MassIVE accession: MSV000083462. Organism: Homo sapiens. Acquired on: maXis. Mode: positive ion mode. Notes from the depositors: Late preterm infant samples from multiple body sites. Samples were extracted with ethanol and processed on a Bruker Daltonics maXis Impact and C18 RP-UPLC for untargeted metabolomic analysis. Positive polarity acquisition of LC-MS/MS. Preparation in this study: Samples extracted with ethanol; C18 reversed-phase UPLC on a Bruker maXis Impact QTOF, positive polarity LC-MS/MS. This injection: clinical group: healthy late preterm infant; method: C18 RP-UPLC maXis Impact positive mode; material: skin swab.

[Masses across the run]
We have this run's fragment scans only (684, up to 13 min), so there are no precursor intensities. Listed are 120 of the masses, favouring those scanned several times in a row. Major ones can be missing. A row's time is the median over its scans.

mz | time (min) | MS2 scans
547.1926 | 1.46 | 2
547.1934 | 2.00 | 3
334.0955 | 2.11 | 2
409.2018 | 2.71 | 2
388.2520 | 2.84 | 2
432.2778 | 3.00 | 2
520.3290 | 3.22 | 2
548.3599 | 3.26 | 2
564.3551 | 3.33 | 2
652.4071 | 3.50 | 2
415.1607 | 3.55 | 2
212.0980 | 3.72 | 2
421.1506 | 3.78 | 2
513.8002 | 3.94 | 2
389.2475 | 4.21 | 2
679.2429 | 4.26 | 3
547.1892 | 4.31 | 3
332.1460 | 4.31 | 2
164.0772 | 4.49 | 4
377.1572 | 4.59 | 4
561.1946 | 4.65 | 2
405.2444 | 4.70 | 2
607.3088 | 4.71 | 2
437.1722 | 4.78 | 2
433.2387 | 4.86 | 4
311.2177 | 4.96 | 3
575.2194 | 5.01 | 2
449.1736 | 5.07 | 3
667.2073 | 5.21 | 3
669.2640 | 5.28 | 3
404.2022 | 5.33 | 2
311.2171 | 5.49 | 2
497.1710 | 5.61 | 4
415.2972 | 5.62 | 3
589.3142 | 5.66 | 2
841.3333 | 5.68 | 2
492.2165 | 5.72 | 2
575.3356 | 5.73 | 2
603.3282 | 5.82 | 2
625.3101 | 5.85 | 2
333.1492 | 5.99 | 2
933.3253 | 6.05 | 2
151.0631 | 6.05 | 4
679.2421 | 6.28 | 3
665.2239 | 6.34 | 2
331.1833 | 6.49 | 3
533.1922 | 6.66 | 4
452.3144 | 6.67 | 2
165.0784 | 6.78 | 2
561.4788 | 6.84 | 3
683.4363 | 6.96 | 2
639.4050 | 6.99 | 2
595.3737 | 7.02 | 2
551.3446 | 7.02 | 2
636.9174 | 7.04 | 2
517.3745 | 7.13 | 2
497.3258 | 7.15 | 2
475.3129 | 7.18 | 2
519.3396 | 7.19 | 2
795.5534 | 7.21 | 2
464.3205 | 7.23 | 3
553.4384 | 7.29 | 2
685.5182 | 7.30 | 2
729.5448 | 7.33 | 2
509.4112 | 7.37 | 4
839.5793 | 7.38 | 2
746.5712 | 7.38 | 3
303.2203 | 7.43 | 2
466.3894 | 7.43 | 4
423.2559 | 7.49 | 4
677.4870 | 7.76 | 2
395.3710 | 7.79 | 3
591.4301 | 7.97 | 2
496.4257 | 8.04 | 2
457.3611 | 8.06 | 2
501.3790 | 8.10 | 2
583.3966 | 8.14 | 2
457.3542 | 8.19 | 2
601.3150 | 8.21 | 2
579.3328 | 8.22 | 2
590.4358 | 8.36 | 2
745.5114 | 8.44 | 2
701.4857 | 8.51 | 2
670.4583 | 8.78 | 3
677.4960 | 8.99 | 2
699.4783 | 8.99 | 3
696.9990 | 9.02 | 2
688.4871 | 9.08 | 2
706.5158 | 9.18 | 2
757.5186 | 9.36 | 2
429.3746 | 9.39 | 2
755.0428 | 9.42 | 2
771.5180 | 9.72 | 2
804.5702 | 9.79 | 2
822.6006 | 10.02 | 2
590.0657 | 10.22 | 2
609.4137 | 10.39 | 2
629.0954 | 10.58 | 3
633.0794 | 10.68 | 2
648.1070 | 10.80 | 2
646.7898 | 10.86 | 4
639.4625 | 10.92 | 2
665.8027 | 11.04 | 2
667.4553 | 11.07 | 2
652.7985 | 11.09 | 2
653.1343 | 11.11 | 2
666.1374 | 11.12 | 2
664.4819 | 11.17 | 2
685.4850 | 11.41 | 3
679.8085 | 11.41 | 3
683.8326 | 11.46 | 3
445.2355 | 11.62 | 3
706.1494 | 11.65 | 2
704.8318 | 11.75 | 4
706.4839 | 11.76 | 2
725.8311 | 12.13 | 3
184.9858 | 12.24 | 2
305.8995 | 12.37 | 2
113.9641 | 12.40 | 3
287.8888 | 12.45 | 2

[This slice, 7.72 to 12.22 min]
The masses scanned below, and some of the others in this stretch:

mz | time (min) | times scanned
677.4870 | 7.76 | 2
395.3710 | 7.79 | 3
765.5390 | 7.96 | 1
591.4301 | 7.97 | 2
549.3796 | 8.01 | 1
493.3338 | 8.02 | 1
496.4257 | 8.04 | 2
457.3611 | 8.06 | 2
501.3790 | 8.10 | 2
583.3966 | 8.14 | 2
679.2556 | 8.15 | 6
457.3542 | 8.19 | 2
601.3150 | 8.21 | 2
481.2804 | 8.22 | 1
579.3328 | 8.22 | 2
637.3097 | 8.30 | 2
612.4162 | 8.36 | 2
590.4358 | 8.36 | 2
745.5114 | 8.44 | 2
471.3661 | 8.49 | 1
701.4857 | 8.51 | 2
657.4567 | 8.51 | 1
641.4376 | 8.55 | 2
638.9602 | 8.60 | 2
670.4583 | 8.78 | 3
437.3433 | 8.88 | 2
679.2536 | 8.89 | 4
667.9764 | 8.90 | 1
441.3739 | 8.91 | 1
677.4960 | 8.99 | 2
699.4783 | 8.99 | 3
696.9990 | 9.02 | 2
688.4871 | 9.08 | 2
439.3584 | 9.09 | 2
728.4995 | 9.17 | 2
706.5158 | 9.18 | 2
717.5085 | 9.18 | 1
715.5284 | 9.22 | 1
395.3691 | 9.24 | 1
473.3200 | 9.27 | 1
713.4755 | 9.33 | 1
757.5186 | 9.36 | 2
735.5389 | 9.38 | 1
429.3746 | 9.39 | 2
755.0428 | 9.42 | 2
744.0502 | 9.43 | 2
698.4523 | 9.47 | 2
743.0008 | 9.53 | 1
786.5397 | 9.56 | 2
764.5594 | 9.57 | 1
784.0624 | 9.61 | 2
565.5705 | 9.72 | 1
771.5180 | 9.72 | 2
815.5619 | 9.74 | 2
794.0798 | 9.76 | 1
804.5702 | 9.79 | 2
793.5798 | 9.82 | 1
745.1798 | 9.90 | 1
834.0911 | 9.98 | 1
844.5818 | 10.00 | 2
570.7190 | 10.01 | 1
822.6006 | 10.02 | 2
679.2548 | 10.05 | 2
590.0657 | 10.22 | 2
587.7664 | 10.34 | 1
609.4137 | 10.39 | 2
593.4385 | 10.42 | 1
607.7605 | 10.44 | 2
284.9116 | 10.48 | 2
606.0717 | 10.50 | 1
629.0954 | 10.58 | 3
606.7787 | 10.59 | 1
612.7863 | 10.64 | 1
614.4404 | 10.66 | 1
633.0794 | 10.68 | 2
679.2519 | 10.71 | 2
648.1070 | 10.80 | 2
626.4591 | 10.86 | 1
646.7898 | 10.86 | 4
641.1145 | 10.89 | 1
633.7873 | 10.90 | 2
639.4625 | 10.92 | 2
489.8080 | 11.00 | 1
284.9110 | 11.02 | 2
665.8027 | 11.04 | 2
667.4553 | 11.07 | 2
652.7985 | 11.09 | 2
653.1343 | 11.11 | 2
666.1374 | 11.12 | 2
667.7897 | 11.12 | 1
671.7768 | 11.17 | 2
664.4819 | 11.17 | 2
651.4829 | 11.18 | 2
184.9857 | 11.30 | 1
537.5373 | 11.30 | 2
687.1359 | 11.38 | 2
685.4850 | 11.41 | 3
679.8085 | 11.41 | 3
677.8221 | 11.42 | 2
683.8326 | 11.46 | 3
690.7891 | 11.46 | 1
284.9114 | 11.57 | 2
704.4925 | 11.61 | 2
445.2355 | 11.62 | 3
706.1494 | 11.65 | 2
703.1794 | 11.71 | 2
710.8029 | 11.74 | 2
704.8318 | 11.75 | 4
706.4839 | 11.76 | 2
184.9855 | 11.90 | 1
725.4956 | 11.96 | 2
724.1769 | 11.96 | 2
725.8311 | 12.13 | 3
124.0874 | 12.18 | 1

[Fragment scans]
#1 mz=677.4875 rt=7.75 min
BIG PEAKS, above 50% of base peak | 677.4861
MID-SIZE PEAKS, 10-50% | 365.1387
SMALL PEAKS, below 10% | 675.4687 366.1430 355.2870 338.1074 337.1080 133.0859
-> Ion formula probably C34H70NaO11+. This ion alone may not settle the call.

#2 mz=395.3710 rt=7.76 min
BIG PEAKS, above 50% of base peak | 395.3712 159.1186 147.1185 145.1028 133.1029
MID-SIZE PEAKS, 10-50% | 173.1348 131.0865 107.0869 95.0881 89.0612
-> C29H47+; most likely C29H50O2 as [M+H-2H2O]+. No structure assigned. Confidence 0.89. Likely class: Steroids and steroid derivatives.
Fragment ions:
  107.0869 C8H11+
  131.0865 C10H11+
  133.1029 C10H13+
  145.1028 C11H13+
  147.1185 C11H15+
  159.1186 C12H15+
  173.1348 C13H17+
  395.3712 C29H47+ precursor

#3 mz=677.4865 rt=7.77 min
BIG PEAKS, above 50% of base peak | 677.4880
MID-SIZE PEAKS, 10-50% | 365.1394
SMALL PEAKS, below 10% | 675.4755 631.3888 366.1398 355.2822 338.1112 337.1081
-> Ion formula probably C34H70NaO11+. This ion alone may not settle the call.

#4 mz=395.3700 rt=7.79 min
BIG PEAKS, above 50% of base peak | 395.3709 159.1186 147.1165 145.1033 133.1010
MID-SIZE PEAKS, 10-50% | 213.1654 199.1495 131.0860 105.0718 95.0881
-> C29H47+; most likely C29H50O2 as [M+H-2H2O]+. No structure assigned. Confidence 0.88. Likely class: Steroids and steroid derivatives.
Fragment ions:
  105.0718 C8H9+
  131.0860 C10H11+
  133.1010 C10H13+
  145.1033 C11H13+
  147.1165 C11H15+
  159.1186 C12H15+
  199.1495 C15H19+
  213.1654 C16H21+
  395.3709 C29H47+ precursor

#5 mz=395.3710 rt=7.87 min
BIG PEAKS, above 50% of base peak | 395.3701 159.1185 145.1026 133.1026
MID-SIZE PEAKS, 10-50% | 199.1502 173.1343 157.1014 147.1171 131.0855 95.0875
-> Ion formula probably C29H47+. Confidence 0.88.
Chance of each structure:
  Ikshusterol, CCC(CCC(C)C1CCC2C3C(O)C=C4CC(O)CCC4(C)C3CCC12C)C(C)C as [M+H-2H2O]+ 0.19
  Stigmast-4-ene-3,6-diol, CCC(CCC(C)C1CCC2C3CC(O)C4=CC(O)CCC4(C)C3CCC12C)C(C)C as [M+H-2H2O]+ 0.04
  CCC(CCC(C)C1CCC2C3C=CC4=CC=CCC4(C)C3CCC12C)C(C)C as [M+H]+ 0.04
  something else 0.73
Fragment ions:
  95.0875 C7H11+
  131.0855 C10H11+
  133.1026 C10H13+
  145.1026 C11H13+
  147.1171 C11H15+
  157.1014 C12H13+
  159.1185 C12H15+
  173.1343 C13H17+
  199.1502 C15H19+
  395.3701 C29H47+ precursor

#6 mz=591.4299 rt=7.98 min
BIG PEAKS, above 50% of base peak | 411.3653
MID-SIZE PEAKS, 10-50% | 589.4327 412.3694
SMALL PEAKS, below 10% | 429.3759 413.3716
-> C35H59O7+; most likely C35H58O7 as [M+H]+. No structure assigned. This scan alone may not settle the call. Confidence 0.86.
Chance of each structure for C35H58O7 [M+H]+:
  CCC(CCC(C)C1CCC2C3C(=O)C=C4CC(OC5OC(CO)C(O)C(O)C5O)CCC4(C)C3CCC12C)C(C)C 0.38
  something else 0.62
Fragment ions:
  411.3653 C29H47O+
  429.3759 C29H49O2+

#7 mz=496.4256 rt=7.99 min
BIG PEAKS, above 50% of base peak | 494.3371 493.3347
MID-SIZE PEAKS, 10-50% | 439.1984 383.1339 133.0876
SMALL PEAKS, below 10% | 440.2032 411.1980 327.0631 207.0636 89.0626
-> Ion formula probably C26H58NO7+. This scan alone may not settle the call. Some main peaks are unassigned, so the spectrum may be mixed.

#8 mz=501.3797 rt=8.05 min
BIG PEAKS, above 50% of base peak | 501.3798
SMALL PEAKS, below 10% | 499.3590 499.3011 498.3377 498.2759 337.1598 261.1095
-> Ion formula probably C26H54NaO7+. This ion alone may not settle the call.

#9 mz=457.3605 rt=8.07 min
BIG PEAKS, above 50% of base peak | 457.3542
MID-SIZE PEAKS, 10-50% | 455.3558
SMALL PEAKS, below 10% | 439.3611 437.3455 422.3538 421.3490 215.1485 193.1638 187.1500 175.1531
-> Ion formula probably C30H47O3+. What was isolated is the M+2 isotope of that ion. Confidence 0.68.

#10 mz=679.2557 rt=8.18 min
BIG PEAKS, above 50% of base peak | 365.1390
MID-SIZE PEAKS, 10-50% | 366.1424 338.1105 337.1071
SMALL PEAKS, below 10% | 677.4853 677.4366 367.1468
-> Formula candidates: C40H39O10+ 0.16.

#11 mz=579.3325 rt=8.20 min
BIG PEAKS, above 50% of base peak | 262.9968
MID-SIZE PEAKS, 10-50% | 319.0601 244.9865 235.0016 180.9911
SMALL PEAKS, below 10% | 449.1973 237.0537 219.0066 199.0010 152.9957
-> C28H52O10P+; most likely C28H51O10P as [M+H]+. No structure assigned. This scan alone may not settle the call. Confidence 0.75.
Chance of each structure for C28H51O10P [M+H]+:
  CCCCOC(=O)CC(C(=O)OCCCC)P(=O)(OCCCC)C(CC(=O)OCCCC)C(=O)OCCCC (in silico) 0.13
  something else 0.87
Fragment ions:
  152.9957 C3H6O5P+
  180.9911 C4H6O6P+
  244.9865 C8H6O7P+
  449.1973 C20H34O9P+

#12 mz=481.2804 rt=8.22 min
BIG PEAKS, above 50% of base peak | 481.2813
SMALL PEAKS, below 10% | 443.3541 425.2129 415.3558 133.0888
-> Ion formula probably C32H37N2O2+. This scan alone may not settle the call.

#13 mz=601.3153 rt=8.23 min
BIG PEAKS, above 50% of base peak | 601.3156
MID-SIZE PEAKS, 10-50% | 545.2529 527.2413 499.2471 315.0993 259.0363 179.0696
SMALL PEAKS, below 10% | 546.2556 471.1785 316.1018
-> Elutes with scan 11, and the two masses fit one molecule, C28H51O10P, as [M+H]+ there and [M+Na]+ here. The ion is then C28H51NaO10P+.
Fragment ions:
  471.1785 C20H33NaO9P+
  527.2413 C24H41NaO9P+
  545.2529 C24H43NaO10P+
  601.3156 C28H51NaO10P+ precursor

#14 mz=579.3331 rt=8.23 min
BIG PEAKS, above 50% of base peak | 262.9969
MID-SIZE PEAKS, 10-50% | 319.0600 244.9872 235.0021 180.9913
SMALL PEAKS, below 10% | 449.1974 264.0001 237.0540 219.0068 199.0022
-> Ion formula probably C28H52O10P+. This scan alone may not settle the call.

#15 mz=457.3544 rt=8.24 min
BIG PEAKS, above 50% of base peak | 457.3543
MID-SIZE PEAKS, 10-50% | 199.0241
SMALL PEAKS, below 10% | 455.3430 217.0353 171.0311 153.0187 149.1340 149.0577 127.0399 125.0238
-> By mass alone: 149.1340 C11H17+.

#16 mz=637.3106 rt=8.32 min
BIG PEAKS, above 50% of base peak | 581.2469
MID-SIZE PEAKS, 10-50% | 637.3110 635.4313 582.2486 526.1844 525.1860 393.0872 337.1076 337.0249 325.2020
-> Mass differences fit C4H8 to 581.2469. Formula candidates: C29H49O15+ 0.14.

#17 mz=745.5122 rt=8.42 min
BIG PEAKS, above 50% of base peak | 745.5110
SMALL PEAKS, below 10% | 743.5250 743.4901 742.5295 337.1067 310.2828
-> Ion formula probably C38H74NaO12+. This ion alone may not settle the call.

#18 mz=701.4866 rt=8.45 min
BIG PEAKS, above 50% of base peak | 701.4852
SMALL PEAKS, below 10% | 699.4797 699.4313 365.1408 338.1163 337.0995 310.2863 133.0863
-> Ion formula probably C36H70NaO11+. This scan alone may not settle the call.

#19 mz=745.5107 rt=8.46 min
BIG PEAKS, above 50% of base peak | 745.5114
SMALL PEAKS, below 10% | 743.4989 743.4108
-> Composition C38H74NaO12+; not identified further. This ion alone may not settle the call.

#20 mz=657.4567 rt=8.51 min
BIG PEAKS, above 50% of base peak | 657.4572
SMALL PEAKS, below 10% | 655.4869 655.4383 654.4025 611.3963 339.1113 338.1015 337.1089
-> Composition C34H66NaO10+; not identified further. This scan alone may not settle the call.

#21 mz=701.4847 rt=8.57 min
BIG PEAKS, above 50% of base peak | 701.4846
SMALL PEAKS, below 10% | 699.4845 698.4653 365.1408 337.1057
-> Ion formula probably C36H70NaO11+. This scan alone may not settle the call.

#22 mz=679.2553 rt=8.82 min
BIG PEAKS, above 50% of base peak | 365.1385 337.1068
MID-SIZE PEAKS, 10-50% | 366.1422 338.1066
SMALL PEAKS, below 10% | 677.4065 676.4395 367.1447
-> Formula candidates: C40H39O10+ 0.15.

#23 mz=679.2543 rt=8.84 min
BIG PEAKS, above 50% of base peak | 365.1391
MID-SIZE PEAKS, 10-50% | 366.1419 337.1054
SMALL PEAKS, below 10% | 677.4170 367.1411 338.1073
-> Formula candidates: C40H39O10+ 0.14.

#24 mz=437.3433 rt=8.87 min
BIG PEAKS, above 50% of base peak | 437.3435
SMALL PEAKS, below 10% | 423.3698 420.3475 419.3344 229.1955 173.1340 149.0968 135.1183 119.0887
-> Composition C30H45O2+; not identified further. This scan alone may not settle the call. Confidence 0.93.
Fragment ions:
  135.1183 C10H15+
  149.0968 C10H13O+
  173.1340 C13H17+
  229.1955 C17H25+
  419.3344 C30H43O+
  437.3435 C30H45O2+ precursor

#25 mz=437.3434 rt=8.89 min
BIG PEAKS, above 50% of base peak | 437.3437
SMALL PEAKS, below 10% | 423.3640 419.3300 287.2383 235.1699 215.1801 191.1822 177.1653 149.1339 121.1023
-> Composition C30H45O2+; not identified further. Confidence 1.00. Likely class: Prenol lipids.
Chance of each structure for C30H44O2 [M+H]+:
  CC1CCC2(C)CCC3(C)C(=CC(=O)C4C5(C)C=CC(=O)C(C)(C)C5CCC43C)C2C1C (in silico) 0.07
  CC1(C)CCC2(C)CCC3(C)C(=CC(=O)C4C5(C)C=CC(=O)C(C)(C)C5CCC43C)C2C1 (in silico) 0.04
  something else 0.89
Fragment ions:
  121.1023 C9H13+
  149.1339 C11H17+
  177.1653 C13H21+
  215.1801 C16H23+
  235.1699 C15H23O2+
  287.2383 C20H31O+
  419.3300 C30H43O+
  437.3437 C30H45O2+ precursor

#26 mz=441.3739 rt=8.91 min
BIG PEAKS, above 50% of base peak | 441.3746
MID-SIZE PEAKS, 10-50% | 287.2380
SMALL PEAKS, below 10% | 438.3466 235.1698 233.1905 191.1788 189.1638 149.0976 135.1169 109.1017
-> Formula C30H48O2, ion [M+H]+. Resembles 11-oxo-alpha-amyrin (CC1CCC2(C)CCC3(C)C(=CC(=O)C4C5(C)CCC(O)C(C)(C)C5CCC43C)C2C1C) but not peak for peak; possibly an isomer.
Fragment ions:
  109.1017 C8H13+
  135.1169 C10H15+
  149.0976 C10H13O+
  189.1638 C14H21+
  191.1788 C14H23+
  233.1905 C16H25O+
  235.1698 C15H23O2+
  287.2380 C20H31O+
  441.3746 C30H49O2+ precursor

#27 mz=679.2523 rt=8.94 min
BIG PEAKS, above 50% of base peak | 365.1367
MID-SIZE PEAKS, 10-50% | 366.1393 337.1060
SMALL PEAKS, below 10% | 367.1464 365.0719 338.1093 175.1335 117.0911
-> Formula candidates: C40H39O10+ 0.16.

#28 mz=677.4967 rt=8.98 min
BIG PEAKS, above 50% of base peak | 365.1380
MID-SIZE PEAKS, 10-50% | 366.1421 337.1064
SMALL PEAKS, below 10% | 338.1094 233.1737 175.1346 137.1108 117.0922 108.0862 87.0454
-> Formula candidates: C38H70NaO8+ 0.10.

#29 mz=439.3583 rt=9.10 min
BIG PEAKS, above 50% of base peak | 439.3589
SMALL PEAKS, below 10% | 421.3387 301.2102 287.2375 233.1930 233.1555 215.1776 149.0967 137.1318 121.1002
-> C30H47O2+; most likely C30H46O2 as [M+H]+. No structure assigned. Confidence 0.77. Likely class: Prenol lipids.
Chance of each structure for C30H46O2 [M+H]+:
  Olean-12-ene-3,11-dione, CC1(C)CCC2(C)CCC3(C)C(=CC(=O)C4C5(C)CCC(=O)C(C)(C)C5CCC43C)C2C1 0.36
  CC1(CO)CCC2(C)CCC3(C)C(=CC(=O)C4C5(C)CC=CC(C)(C)C5CCC43C)C2C1 0.15
  CC1CCC2(C)CCC3(C)C(=CC(=O)C4C5(C)CCC(=O)C(C)(C)C5CCC43C)C2C1C 0.14
  something else 0.35
Fragment ions:
  121.1002 C9H13+
  137.1318 C10H17+
  149.0967 C10H13O+
  215.1776 C16H23+
  233.1555 C15H21O2+
  233.1930 C16H25O+
  287.2375 C20H31O+
  439.3589 C30H47O2+ precursor

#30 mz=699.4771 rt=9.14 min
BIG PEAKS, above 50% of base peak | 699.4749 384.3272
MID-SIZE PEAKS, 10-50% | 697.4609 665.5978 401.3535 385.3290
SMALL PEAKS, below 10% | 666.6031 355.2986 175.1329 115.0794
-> Tentatively the lipid PC 30:4 (C38H68NO8P, [M+H]+). What was isolated is the M+1 isotope of that ion. Confidence 0.55.

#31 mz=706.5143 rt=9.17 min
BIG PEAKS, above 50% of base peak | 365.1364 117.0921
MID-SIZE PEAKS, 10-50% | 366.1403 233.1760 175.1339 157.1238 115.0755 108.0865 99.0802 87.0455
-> Ion formula probably C41H73NO6P+. This ion alone may not settle the call.

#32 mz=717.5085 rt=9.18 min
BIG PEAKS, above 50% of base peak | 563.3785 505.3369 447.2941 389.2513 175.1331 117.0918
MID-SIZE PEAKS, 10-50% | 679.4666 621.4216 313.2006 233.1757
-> Formula candidates: C39H74O9P+ 0.35; C46H69O6+ 0.09.

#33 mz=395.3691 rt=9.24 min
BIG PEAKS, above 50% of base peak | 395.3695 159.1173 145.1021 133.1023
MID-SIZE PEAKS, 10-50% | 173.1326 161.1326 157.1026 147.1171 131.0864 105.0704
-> Ion formula probably C29H47+. Confidence 0.88. Likely class: Steroids and steroid derivatives.
Chance of each structure:
  Ikshusterol, CCC(CCC(C)C1CCC2C3C(O)C=C4CC(O)CCC4(C)C3CCC12C)C(C)C as [M+H-2H2O]+ 0.19
  Stigmast-4-ene-3,6-diol, CCC(CCC(C)C1CCC2C3CC(O)C4=CC(O)CCC4(C)C3CCC12C)C(C)C as [M+H-2H2O]+ 0.04
  CCC(CCC(C)C1CCC2C3C=CC4=CC=CCC4(C)C3CCC12C)C(C)C as [M+H]+ 0.04
  something else 0.73
Fragment ions:
  105.0704 C8H9+
  131.0864 C10H11+
  133.1023 C10H13+
  145.1021 C11H13+
  147.1171 C11H15+
  157.1026 C12H13+
  159.1173 C12H15+
  161.1326 C12H17+
  173.1326 C13H17+
  395.3695 C29H47+ precursor

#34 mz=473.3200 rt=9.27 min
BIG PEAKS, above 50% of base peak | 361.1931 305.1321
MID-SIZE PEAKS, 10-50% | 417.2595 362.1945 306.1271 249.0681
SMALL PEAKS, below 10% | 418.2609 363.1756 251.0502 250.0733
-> C29H46O3P+; most likely C29H45O3P as [M+H]+. No structure assigned. Confidence 0.93.
Chance of each structure for C29H45O3P [M+H]+:
  CC(C)(C)c1ccc(OP(C)(=O)Oc2ccc(C(C)(C)C)cc2C(C)(C)C)c(C(C)(C)C)c1 0.25
  bis(2,4-ditert-butylphenyl) methyl phosphite, COP(Oc1ccc(C(C)(C)C)cc1C(C)(C)C)Oc1ccc(C(C)(C)C)cc1C(C)(C)C 0.14
  Cc1cc(C(C)(C)C)c(OP(O)Oc2ccc(C(C)(C)C)cc2C(C)(C)C)c(C(C)(C)C)c1 0.11
  something else 0.50
Fragment ions:
  305.1321 C17H22O3P+
  361.1931 C21H30O3P+
  417.2595 C25H38O3P+

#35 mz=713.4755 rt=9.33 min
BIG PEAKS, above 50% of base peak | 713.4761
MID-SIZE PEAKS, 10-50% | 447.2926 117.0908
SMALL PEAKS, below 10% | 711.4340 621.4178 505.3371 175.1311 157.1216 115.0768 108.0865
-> No annotation.

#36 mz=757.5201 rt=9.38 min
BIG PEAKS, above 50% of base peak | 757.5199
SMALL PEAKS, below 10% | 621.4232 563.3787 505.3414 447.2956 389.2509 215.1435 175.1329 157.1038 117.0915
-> Ion formula probably C42H75N2NaO6P+. This ion alone may not settle the call. Confidence 0.80.
Fragment ions:
  117.0915 C6H13O2+
  175.1329 C9H19O3+
  757.5199 C42H75N2NaO6P+ precursor

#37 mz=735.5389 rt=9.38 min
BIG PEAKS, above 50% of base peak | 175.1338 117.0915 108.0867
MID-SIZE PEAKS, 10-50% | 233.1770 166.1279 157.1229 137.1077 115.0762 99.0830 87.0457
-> Ion formula probably C42H76N2O6P+. This scan alone may not settle the call. Confidence 0.81.
Fragment ions:
  87.0457 C4H7O2+
  115.0762 C6H11O2+
  117.0915 C6H13O2+
  157.1229 C9H17O2+
  175.1338 C9H19O3+

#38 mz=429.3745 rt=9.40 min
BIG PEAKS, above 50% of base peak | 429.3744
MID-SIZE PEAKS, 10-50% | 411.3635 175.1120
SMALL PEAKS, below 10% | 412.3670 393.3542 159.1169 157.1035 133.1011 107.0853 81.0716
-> [M+H]+ of C29H48O2; a weak lead is CCC(CCC(C)C1CCC2C3C(=O)C=C4CC(O)CCC4(C)C3CCC12C)C(C)C or something close to it. Confidence 0.51. Likely class: Steroids and steroid derivatives.
Chance of each structure for C29H48O2 [M+H]+:
  CCC(CCC(C)C1CCC2C3C(=O)C=C4CC(O)CCC4(C)C3CCC12C)C(C)C 0.35
  CCC(CCC(C)C1CCC2C3C(C=O)=C4CC(O)CCC4(C)C3CCC12C)C(C)C 0.07
  Stigmastane-3,6-dione, CCC(CCC(C)C1CCC2C3CC(=O)C4CC(=O)CCC4(C)C3CCC12C)C(C)C 0.05
  something else 0.53
Fragment ions:
  81.0716 C6H9+
  107.0853 C8H11+
  133.1011 C10H13+
  159.1169 C12H15+
  175.1120 C12H15O+
  393.3542 C29H45+
  411.3635 C29H47O+
  429.3744 C29H49O2+ precursor

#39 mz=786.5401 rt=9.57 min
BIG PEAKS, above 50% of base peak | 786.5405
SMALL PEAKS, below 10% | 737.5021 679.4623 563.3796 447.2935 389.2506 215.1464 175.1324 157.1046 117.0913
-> Ion formula probably C44H78NNaO7P+. This ion alone may not settle the call.

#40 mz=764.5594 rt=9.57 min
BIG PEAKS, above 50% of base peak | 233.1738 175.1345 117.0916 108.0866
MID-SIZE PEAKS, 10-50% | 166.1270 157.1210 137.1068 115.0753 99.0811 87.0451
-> Ion formula probably C44H79NO7P+. This scan alone may not settle the call. Confidence 0.73.
Fragment ions:
  87.0451 C4H7O2+
  99.0811 C6H11O+
  115.0753 C6H11O2+
  117.0916 C6H13O2+
  157.1210 C9H17O2+
  175.1345 C9H19O3+
  233.1738 C12H25O4+

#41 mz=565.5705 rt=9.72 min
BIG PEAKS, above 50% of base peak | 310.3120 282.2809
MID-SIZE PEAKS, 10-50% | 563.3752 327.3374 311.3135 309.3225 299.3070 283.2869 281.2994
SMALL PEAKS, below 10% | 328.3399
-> [M+H]+ of C36H72N2O2; probably N-[2-(hexadecanoylamino)ethyl]octadecanamide, CCCCCCCCCCCCCCCCCC(=O)NCCNC(=O)CCCCCCCCCCCCCCC or a near isomer. Confidence 0.73. Likely class: Fatty Acyls.
Fragment ions:
  282.2809 C18H36NO+
  299.3070 C18H39N2O+
  310.3120 C20H40NO+
  327.3374 C20H43N2O+

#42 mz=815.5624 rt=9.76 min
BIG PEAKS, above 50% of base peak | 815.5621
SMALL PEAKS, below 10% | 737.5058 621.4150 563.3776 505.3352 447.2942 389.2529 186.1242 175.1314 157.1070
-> Ion formula probably C46H81NaO8P+. This ion alone may not settle the call. Confidence 0.57.
Fragment ions:
  175.1314 C9H19O3+
  737.5058 C40H75NaO8P+
  815.5621 C46H81NaO8P+ precursor

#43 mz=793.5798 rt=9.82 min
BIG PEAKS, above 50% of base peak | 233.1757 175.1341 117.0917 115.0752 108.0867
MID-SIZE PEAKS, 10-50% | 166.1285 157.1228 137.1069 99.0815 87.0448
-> By mass alone: 87.0448 C4H7O2+.

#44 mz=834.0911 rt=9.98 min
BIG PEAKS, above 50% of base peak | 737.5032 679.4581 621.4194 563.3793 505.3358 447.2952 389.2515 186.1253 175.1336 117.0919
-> No confident match or formula.

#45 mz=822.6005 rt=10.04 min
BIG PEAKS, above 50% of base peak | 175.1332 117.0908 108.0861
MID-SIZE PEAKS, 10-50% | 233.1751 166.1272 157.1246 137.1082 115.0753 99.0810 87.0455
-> By mass alone: 137.1082 C8H13N2+, 87.0455 C4H7O2+.

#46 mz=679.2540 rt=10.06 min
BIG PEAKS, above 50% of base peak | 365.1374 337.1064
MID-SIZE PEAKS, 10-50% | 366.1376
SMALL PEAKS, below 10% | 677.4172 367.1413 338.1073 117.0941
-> Formula candidates: C40H39O10+ 0.17.

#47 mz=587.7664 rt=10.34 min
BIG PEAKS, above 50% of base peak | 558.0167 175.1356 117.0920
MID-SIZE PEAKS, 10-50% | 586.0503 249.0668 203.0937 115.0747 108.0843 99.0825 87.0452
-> By mass alone: 99.0825 C6H11O+, 87.0452 C4H7O2+.

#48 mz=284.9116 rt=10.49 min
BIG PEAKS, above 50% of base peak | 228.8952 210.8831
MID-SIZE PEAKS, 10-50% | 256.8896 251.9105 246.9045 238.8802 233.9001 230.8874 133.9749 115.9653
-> Reads as inorganic or metal-containing ion. Confidence 0.80.

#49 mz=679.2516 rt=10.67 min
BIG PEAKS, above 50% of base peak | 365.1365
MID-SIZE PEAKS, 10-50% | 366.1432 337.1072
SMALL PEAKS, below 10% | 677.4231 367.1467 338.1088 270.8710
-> Formula candidates: C40H39O10+ 0.20.

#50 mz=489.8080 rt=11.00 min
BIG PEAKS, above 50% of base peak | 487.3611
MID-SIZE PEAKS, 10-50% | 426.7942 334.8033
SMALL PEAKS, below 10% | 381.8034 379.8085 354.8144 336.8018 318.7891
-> Reads as inorganic or metal-containing ion. Confidence 0.80.

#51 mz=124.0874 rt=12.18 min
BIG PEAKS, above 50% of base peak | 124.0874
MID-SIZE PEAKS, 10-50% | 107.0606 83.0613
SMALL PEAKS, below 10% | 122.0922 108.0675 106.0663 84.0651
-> Composition C6H10N3+; not identified further. Confidence 1.00.
Fragment ions:
  83.0613 C4H7N2+
  107.0606 C6H7N2+
  124.0874 C6H10N3+ precursor

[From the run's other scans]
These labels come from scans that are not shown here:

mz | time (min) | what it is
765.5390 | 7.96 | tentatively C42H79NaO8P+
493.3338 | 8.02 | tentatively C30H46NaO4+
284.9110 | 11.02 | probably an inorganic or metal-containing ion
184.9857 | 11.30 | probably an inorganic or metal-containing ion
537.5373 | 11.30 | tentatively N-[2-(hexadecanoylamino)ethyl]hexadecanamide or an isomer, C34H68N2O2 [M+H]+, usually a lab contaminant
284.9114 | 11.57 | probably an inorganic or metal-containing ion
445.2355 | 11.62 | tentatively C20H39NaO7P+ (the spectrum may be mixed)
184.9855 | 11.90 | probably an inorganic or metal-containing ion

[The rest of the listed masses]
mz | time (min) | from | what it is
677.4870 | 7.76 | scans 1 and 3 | tentatively C34H70NaO11+
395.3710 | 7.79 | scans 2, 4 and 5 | probably C29H50O2 [M+H-2H2O]+
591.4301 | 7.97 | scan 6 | probably C35H58O7 [M+H]+
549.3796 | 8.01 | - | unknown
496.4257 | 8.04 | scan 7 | tentatively C26H58NO7+ (the spectrum may be mixed)
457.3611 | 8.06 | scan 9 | perhaps an isotope peak of C30H47O3+
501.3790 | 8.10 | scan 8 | tentatively C26H54NaO7+
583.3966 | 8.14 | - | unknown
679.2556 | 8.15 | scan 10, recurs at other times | unknown (perhaps background, or a peak's tail)
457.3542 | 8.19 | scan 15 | unknown
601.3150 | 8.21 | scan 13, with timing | probably [M+Na]+ of the molecule that gives 579.3328 (C28H51O10P)
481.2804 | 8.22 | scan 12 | tentatively C32H37N2O2+
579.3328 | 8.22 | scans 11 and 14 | probably C28H51O10P [M+H]+
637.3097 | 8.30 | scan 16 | unknown
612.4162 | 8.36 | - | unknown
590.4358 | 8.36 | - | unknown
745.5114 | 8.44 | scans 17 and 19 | tentatively C38H74NaO12+
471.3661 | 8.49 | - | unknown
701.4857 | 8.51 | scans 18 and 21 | tentatively C36H70NaO11+
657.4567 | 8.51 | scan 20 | probably C34H66NaO10+
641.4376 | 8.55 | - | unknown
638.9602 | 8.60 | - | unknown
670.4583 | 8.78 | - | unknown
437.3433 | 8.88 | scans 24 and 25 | probably C30H45O2+
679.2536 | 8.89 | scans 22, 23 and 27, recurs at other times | unknown (perhaps background, or a peak's tail)
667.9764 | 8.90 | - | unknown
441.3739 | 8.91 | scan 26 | tentatively 11-oxo-alpha-amyrin or an isomer, C30H48O2 [M+H]+
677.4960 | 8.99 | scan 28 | unknown
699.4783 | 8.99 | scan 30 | perhaps an isotope peak of C38H69NO8P+
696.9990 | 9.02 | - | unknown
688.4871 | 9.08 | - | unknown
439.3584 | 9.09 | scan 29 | probably C30H46O2 [M+H]+
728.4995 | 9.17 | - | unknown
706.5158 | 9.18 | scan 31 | tentatively C41H73NO6P+
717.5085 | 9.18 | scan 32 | unknown
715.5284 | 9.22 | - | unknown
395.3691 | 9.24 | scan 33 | tentatively C29H47+
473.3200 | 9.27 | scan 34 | probably C29H45O3P [M+H]+
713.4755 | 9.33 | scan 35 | unknown
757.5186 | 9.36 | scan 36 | tentatively C42H75N2NaO6P+
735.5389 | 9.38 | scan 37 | tentatively C42H76N2O6P+
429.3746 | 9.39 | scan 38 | tentatively CCC(CCC(C)C1CCC2C3C(=O)C=C4CC(O)CCC4(C)C3CCC12C)C(C)C or an isomer, C29H48O2 [M+H]+
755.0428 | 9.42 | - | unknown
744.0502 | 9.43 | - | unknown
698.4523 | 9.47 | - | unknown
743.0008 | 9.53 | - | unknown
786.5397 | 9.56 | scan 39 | tentatively C44H78NNaO7P+
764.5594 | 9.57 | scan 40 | tentatively C44H79NO7P+
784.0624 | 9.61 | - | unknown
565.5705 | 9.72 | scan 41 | likely N-[2-(hexadecanoylamino)ethyl]octadecanamide or an isomer, C36H72N2O2 [M+H]+, usually a lab contaminant
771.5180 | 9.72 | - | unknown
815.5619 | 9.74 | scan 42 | tentatively C46H81NaO8P+
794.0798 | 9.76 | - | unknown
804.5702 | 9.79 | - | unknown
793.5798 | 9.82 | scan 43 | unknown
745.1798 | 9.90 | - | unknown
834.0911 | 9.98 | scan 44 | unknown
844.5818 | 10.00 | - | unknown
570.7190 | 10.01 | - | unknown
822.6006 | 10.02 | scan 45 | unknown
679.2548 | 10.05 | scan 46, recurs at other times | unknown (perhaps background, or a peak's tail)
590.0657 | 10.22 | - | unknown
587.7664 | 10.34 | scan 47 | unknown
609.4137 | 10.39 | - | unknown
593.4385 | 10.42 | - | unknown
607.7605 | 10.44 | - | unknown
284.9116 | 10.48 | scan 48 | probably an inorganic or metal-containing ion
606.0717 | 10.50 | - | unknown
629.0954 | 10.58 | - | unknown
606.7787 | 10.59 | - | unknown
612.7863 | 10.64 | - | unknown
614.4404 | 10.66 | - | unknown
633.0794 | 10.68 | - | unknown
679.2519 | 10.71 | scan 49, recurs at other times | unknown (perhaps background, or a peak's tail)
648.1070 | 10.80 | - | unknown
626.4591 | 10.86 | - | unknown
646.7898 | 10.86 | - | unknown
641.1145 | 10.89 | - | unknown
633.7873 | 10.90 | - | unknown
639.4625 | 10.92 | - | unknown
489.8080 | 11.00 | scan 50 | probably an inorganic or metal-containing ion
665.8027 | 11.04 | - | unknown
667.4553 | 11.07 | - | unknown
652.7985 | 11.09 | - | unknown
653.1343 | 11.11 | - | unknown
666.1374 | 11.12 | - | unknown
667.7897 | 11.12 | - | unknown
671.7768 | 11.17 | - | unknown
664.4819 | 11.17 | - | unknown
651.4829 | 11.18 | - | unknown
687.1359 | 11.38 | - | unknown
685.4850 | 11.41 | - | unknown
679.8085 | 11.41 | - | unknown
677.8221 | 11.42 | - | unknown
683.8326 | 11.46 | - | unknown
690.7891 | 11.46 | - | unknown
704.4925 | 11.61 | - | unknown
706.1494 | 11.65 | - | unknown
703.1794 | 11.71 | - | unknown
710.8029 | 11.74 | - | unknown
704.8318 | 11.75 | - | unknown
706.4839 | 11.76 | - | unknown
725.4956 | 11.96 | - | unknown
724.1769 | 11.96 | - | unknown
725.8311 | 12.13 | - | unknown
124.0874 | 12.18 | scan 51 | C6H10N3+

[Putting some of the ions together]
- At 8.22 min, 2 masses probably come from one molecule, C28H51O10P: 579.3328 [M+H]+ and 601.3150 [M+Na]+.